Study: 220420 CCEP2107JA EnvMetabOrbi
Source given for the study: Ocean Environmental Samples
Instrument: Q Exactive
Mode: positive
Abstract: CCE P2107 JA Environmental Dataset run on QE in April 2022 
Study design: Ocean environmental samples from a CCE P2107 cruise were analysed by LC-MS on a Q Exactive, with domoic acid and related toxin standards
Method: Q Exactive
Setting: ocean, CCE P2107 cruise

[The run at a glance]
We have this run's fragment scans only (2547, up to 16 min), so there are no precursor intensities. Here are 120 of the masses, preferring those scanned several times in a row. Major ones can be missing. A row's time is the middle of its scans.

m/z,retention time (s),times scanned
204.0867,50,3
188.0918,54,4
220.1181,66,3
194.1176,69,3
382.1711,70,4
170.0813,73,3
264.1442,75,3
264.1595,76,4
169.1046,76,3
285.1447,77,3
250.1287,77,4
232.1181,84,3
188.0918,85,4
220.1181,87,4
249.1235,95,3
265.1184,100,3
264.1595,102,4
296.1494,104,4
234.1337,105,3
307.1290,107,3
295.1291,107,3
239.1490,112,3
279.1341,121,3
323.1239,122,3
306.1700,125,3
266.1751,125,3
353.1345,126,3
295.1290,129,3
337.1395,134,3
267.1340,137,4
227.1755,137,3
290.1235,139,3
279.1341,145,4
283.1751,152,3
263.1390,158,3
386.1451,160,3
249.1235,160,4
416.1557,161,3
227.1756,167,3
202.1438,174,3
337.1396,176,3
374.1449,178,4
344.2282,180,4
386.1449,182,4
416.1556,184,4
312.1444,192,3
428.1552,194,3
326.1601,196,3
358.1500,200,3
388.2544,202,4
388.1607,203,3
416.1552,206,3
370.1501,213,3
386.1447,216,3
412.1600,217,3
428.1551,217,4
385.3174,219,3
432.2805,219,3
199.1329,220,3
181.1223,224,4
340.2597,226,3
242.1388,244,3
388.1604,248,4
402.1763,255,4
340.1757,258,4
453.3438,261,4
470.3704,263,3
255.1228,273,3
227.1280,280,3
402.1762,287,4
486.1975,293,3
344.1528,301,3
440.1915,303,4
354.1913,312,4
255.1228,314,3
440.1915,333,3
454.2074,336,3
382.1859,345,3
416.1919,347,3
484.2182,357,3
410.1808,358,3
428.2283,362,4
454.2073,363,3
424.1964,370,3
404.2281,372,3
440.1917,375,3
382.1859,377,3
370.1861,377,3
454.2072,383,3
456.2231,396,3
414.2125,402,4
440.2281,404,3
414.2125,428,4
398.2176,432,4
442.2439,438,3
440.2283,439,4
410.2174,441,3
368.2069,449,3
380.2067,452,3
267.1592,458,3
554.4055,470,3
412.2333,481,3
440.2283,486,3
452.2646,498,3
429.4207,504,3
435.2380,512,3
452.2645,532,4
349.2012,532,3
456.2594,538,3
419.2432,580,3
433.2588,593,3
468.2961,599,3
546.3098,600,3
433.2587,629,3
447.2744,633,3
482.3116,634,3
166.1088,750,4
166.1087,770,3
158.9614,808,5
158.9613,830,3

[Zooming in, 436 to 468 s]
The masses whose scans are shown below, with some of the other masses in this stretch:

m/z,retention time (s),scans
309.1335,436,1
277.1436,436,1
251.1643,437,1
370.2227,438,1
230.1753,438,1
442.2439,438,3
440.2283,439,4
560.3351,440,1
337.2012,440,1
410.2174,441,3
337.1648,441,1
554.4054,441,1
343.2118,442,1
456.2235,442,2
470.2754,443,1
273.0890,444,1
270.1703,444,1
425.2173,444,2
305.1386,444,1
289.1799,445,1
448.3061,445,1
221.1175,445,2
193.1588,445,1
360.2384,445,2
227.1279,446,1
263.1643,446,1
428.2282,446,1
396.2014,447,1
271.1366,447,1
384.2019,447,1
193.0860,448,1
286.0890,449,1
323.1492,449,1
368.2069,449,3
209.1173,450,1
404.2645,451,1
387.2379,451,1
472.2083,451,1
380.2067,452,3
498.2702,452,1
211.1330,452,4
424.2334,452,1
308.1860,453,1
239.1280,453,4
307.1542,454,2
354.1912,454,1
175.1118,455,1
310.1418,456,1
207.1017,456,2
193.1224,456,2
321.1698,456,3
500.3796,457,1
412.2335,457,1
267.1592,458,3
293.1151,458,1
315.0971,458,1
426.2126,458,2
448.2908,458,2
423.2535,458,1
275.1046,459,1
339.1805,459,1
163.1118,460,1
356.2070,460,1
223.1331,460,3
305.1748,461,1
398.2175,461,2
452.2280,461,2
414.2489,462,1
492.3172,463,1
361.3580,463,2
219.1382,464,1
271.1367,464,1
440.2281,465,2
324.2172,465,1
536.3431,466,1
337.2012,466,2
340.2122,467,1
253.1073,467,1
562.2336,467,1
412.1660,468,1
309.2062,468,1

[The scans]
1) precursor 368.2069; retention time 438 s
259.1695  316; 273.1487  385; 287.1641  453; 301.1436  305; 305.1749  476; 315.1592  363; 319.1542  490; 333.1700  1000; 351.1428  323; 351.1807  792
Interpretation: Likely formula C19H26O6 ([M+NH4]+, ion C19H30NO6+).

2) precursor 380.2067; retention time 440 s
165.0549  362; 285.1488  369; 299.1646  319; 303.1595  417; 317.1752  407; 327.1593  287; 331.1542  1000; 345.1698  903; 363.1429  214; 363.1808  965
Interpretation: Likely formula C20H26O6 ([M+NH4]+, ion C20H30NO6+).

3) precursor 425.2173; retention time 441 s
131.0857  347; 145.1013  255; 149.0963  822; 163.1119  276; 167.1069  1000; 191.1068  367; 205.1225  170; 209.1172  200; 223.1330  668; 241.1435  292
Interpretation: Likely formula C22H32O8 ([M+H]+, ion C22H33O8+).

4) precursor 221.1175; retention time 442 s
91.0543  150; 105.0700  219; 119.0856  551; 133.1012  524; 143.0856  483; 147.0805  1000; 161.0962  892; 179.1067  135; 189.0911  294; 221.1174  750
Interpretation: Composition C13H17O3+; not identified further.

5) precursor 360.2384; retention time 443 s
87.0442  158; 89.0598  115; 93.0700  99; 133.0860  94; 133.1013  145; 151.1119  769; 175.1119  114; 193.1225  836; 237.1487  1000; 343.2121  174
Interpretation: Precursor loses NH3 to 343.2121. Ion formula probably C18H34NO6+.

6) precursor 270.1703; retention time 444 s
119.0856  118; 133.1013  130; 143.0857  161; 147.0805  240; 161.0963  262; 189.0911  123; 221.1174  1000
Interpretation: Composition C14H24NO4+; not identified further.

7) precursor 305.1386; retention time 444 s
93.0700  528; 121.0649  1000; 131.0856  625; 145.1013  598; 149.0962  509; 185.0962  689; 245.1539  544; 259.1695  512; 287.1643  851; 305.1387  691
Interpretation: Composition C17H21O5+; not identified further.

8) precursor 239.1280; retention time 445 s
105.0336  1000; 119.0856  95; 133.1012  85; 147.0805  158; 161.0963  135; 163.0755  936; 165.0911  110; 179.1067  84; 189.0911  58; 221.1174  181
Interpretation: Likely formula C13H18O4 ([M+H]+, ion C13H19O4+).

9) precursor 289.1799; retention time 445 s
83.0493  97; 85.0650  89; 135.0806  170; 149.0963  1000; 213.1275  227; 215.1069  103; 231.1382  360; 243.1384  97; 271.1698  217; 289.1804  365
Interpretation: Composition C18H25O3+; not identified further.

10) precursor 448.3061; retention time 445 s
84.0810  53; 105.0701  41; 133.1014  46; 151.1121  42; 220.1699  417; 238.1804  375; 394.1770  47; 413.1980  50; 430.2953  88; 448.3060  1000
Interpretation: Composition C26H42NO5+; not identified further.

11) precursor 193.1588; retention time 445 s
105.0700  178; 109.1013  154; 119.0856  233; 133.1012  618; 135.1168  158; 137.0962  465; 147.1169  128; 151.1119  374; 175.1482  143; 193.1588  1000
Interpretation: Composition C13H21O+; not identified further.

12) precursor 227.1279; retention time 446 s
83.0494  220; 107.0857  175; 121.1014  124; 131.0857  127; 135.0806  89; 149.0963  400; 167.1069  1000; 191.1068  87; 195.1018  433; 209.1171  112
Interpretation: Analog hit: Methyl jasmonate | CCC=CCC1C(=O)CCC1CC(=O)OC | [M+H]+ | delta +1.9793 | +O -CH2. So [M+H]+ of C12H18O4. Treat the relationship as a lead only.

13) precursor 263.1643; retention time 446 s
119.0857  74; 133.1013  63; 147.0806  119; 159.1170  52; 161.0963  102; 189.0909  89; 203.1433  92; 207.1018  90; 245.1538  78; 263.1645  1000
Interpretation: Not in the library, but it fragments like Terrecyclic Acid (C=C1C(=O)CC2C3CCC(C(=O)O)C12CC3(C)C) offset by +14.0157 = +CH2. That gives C16H22O3 ([M+H]+). The link is tentative.

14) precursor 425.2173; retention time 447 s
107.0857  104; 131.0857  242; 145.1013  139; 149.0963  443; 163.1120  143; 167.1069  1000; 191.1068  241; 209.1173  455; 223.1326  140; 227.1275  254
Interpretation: Likely formula C22H32O8 ([M+H]+, ion C22H33O8+).

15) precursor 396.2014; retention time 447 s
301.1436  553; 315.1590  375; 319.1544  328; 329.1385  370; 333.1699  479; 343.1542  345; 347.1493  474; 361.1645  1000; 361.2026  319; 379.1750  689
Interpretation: Likely formula C20H26O7 ([M+NH4]+, ion C20H30NO7+).

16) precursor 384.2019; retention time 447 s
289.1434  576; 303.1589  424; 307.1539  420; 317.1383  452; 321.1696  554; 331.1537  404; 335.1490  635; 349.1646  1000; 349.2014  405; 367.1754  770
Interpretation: Likely formula C19H26O7 ([M+NH4]+, ion C19H30NO7+).

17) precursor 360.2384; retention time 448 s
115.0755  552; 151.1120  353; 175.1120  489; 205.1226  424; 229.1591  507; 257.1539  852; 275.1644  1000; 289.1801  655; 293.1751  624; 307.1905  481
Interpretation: Likely formula C18H30O6 ([M+NH4]+, ion C18H34NO6+).

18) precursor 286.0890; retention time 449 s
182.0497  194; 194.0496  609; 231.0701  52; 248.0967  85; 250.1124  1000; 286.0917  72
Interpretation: Precursor loses HCl to 250.1124. Likely formula C11H16ClN5S ([M+H]+, ion C11H17ClN5S+).

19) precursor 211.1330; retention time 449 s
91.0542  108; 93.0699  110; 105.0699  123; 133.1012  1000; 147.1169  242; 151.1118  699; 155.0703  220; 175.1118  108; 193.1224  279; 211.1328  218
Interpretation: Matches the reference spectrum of Jasmonic acid. Formula C12H18O3, ion [M+H]+, structure CCC=CCC1C(=O)CCC1CC(=O)O.

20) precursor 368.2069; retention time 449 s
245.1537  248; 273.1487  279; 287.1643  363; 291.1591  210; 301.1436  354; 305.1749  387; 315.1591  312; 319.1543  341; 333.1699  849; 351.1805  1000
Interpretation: Likely formula C19H26O6 ([M+NH4]+, ion C19H30NO6+).

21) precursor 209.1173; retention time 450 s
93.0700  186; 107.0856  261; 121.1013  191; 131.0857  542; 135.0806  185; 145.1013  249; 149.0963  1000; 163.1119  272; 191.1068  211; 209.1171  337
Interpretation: Composition C12H17O3+; not identified further.

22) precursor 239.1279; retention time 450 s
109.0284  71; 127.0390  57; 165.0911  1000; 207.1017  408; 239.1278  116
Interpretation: Likely formula C13H18O4 ([M+H]+, ion C13H19O4+).

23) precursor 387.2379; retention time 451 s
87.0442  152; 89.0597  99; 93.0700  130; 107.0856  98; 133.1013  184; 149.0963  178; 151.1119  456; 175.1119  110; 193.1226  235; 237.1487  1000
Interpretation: [M+H]+ of C20H34O7; a weak lead is CCC=CCC1C(=O)CCC1CC(=O)OCCOCCOCCOCCO or something close to it. Class: Fatty Acyls.
Ranked candidates for C20H34O7 [M+H]+: CCC=CCC1C(=O)CCC1CC(=O)OCCOCCOCCOCCO: 0.35 | other: 0.65

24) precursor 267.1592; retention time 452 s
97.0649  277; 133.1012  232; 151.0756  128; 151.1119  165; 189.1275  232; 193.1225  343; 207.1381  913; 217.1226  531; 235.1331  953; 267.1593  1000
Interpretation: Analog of Methyl jasmonate (CCC=CCC1C(=O)CCC1CC(=O)OC); mass difference +42.0106, +C2H2O. Formula C15H22O4, [M+H]+. Treat the relationship as a lead only.

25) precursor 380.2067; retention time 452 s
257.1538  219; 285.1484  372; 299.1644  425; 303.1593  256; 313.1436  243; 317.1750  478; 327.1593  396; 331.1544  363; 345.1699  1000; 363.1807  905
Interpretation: Likely formula C20H26O6 ([M+NH4]+, ion C20H30NO6+).

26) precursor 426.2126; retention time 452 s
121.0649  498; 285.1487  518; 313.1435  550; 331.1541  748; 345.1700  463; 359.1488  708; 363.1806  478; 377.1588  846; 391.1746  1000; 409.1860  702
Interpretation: Likely formula C21H28O8 ([M+NH4]+, ion C21H32NO8+).

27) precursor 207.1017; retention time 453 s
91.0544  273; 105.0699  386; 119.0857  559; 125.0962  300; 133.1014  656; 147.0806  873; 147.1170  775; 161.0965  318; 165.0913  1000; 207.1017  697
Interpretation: Composition C12H15O3+; not identified further.

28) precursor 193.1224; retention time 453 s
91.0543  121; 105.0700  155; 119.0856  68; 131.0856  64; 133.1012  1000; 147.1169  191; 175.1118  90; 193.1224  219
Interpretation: Composition C12H17O2+; not identified further.

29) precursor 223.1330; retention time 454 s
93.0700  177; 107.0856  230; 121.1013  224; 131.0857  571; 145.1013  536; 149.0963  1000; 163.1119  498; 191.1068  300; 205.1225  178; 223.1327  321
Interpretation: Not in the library, but it fragments like Methyl jasmonate (CCC=CCC1C(=O)CCC1CC(=O)OC) offset by -2.0157 = -H2. Ion C13H19O3+, neutral C13H18O3. Probably two fewer hydrogens (one more ring or double bond); the site is not known. The scaffold is a hypothesis.

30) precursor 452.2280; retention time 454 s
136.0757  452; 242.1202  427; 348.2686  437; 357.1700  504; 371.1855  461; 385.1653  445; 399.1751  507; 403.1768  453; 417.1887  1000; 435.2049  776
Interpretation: Composition C23H34NO8+; not identified further.

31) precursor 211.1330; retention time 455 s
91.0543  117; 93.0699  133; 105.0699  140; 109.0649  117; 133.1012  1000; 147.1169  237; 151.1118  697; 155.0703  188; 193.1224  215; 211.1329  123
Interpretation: Putatively Jasmonic acid (C12H18O3, [M+H]+): CCC=CCC1C(=O)CCC1CC(=O)O

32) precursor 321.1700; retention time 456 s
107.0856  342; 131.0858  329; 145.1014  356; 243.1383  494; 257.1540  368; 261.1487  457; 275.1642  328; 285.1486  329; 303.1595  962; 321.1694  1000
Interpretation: Composition C18H25O5+; not identified further.

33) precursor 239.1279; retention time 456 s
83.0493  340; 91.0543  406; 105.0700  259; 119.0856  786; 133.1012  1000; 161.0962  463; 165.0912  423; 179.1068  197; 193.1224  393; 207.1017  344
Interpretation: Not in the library, but it fragments like Methyl jasmonate (CCC=CCC1C(=O)CCC1CC(=O)OC) offset by +13.9793 = +O -H2. Likely C13H18O4, observed as [M+H]+. The link is tentative.

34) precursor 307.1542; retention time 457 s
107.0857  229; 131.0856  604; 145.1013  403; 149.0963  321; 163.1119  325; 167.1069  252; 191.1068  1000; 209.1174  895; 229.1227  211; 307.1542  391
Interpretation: Likely formula C17H22O5 ([M+H]+, ion C17H23O5+).

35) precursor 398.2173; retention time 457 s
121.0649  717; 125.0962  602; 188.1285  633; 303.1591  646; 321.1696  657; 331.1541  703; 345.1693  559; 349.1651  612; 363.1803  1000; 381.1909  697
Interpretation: Composition C20H32NO7+; not identified further.

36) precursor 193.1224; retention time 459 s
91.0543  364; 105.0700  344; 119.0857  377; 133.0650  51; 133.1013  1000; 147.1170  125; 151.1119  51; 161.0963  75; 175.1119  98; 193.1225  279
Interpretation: Composition C12H17O2+; not identified further.

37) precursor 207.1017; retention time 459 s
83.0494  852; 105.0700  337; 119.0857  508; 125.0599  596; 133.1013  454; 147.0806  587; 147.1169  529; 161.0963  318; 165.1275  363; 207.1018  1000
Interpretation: Composition C12H15O3+; not identified further.

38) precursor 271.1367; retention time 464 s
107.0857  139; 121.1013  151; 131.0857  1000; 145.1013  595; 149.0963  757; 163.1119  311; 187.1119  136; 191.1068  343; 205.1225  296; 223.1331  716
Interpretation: Precursor loses CH4S to 223.1331. Ion formula probably C14H23O3S+.

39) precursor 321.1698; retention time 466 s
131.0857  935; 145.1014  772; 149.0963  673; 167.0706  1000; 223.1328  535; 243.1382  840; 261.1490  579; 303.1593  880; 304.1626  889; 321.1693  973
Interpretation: Precursor loses H2O to 303.1593, C2H4O2 to 261.1490. Likely formula C18H24O5 ([M+H]+, ion C18H25O5+).

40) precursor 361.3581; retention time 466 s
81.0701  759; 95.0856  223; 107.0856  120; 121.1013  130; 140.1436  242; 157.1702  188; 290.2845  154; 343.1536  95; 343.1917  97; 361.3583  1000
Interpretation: Likely formula C24H44N2 ([M+H]+, ion C24H45N2+).

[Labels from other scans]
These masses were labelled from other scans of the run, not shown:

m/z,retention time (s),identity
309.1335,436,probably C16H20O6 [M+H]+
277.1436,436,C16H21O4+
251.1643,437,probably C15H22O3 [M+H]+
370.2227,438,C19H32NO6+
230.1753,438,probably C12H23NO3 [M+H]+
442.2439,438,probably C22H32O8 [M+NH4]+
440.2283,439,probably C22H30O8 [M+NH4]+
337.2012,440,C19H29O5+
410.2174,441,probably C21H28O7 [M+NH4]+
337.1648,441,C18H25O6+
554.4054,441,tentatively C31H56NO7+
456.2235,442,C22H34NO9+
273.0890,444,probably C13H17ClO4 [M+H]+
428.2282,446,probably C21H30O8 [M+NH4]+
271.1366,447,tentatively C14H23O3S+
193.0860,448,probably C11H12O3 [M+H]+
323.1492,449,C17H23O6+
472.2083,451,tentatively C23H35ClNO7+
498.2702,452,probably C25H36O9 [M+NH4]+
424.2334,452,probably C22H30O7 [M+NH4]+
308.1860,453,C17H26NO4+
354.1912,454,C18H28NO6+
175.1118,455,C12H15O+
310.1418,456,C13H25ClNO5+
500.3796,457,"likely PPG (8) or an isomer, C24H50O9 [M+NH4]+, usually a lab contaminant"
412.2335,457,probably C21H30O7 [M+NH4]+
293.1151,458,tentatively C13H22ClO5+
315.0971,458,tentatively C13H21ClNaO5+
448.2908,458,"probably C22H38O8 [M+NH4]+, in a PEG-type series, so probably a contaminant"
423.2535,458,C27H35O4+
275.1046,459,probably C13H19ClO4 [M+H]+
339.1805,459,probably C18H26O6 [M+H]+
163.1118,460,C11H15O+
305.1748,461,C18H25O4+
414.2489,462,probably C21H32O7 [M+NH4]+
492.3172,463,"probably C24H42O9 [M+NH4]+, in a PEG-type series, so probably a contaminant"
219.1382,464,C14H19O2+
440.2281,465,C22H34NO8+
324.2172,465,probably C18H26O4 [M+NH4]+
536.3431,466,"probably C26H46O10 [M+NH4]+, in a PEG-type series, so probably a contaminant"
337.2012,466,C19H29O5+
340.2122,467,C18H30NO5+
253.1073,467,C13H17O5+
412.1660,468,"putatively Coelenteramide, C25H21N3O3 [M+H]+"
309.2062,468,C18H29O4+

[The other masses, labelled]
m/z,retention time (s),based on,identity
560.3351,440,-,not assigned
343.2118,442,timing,"probably [M+H]+ of the molecule that gives 360.2384 (C18H30O6), in a PEG-type series, so probably a contaminant"
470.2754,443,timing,probably [2M+NH4]+ of the molecule that gives 227.1279 (C12H18O4)
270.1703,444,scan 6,C14H24NO4+
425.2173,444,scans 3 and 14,probably C22H32O8 [M+H]+
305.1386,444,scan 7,C17H21O5+
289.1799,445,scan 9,C18H25O3+
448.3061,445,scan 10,C26H42NO5+
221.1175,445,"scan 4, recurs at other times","C13H17O3+ (perhaps background, or a peak's tail)"
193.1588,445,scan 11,C13H21O+
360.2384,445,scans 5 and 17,"probably C18H30O6 [M+NH4]+, in a PEG-type series, so probably a contaminant"
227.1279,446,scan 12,probably C12H18O4 [M+H]+
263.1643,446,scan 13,probably C16H22O3 [M+H]+
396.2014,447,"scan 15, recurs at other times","probably C20H26O7 [M+NH4]+ (perhaps background, or a peak's tail)"
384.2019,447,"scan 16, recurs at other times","probably C19H26O7 [M+NH4]+ (perhaps background, or a peak's tail)"
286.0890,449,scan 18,probably C11H16ClN5S [M+H]+
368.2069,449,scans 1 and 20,probably C19H26O6 [M+NH4]+
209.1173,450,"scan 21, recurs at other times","C12H17O3+ (perhaps background, or a peak's tail)"
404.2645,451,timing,"probably [M+NH4]+ of the molecule that gives 387.2379 (tentatively CCC=CCC1C(=O)CCC1CC(=O)OCCOCCOCCOCCO or an isomer), usually a lab contaminant"
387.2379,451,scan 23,"tentatively CCC=CCC1C(=O)CCC1CC(=O)OCCOCCOCCOCCO or an isomer, C20H34O7 [M+H]+, usually a lab contaminant"
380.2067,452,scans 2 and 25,probably C20H26O6 [M+NH4]+
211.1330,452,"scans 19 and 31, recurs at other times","putatively Jasmonic acid, C12H18O3 [M+H]+ (perhaps background, or a peak's tail)"
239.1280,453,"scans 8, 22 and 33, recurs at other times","probably C13H18O4 [M+H]+ (perhaps background, or a peak's tail)"
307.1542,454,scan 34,probably C17H22O5 [M+H]+
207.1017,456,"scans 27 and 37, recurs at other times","C12H15O3+ (perhaps background, or a peak's tail)"
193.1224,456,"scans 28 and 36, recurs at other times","C12H17O2+ (perhaps background, or a peak's tail)"
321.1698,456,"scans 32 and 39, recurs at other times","probably C18H24O5 [M+H]+ (perhaps background, or a peak's tail)"
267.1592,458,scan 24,probably C15H22O4 [M+H]+
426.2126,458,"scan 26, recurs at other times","probably C21H28O8 [M+NH4]+ (perhaps background, or a peak's tail)"
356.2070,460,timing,probably [M+NH4]+ of the molecule that gives 339.1805 (C18H26O6)
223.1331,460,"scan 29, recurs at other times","C13H19O3+ (perhaps background, or a peak's tail)"
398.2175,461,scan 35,C20H32NO7+
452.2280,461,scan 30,C23H34NO8+
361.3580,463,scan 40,probably C24H44N2 [M+H]+
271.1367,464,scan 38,tentatively C14H23O3S+
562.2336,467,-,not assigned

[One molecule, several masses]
- At 445 s, 2 masses probably come from one molecule, C18H30O6, in a PEG-type series, so probably a contaminant: 360.2384 [M+NH4]+ and 343.2118 [M+H]+.
- At 446 s, 2 masses probably come from one molecule, C12H18O4: 227.1279 [M+H]+ and 470.2754 [2M+NH4]+.
- At 451 s, 2 masses probably come from one molecule, tentatively CCC=CCC1C(=O)CCC1CC(=O)OCCOCCOCCOCCO or an isomer (C20H34O7), usually a lab contaminant: 387.2379 [M+H]+ and 404.2645 [M+NH4]+.
- At 459 s, 2 masses probably come from one molecule, C18H26O6: 339.1805 [M+H]+ and 356.2070 [M+NH4]+.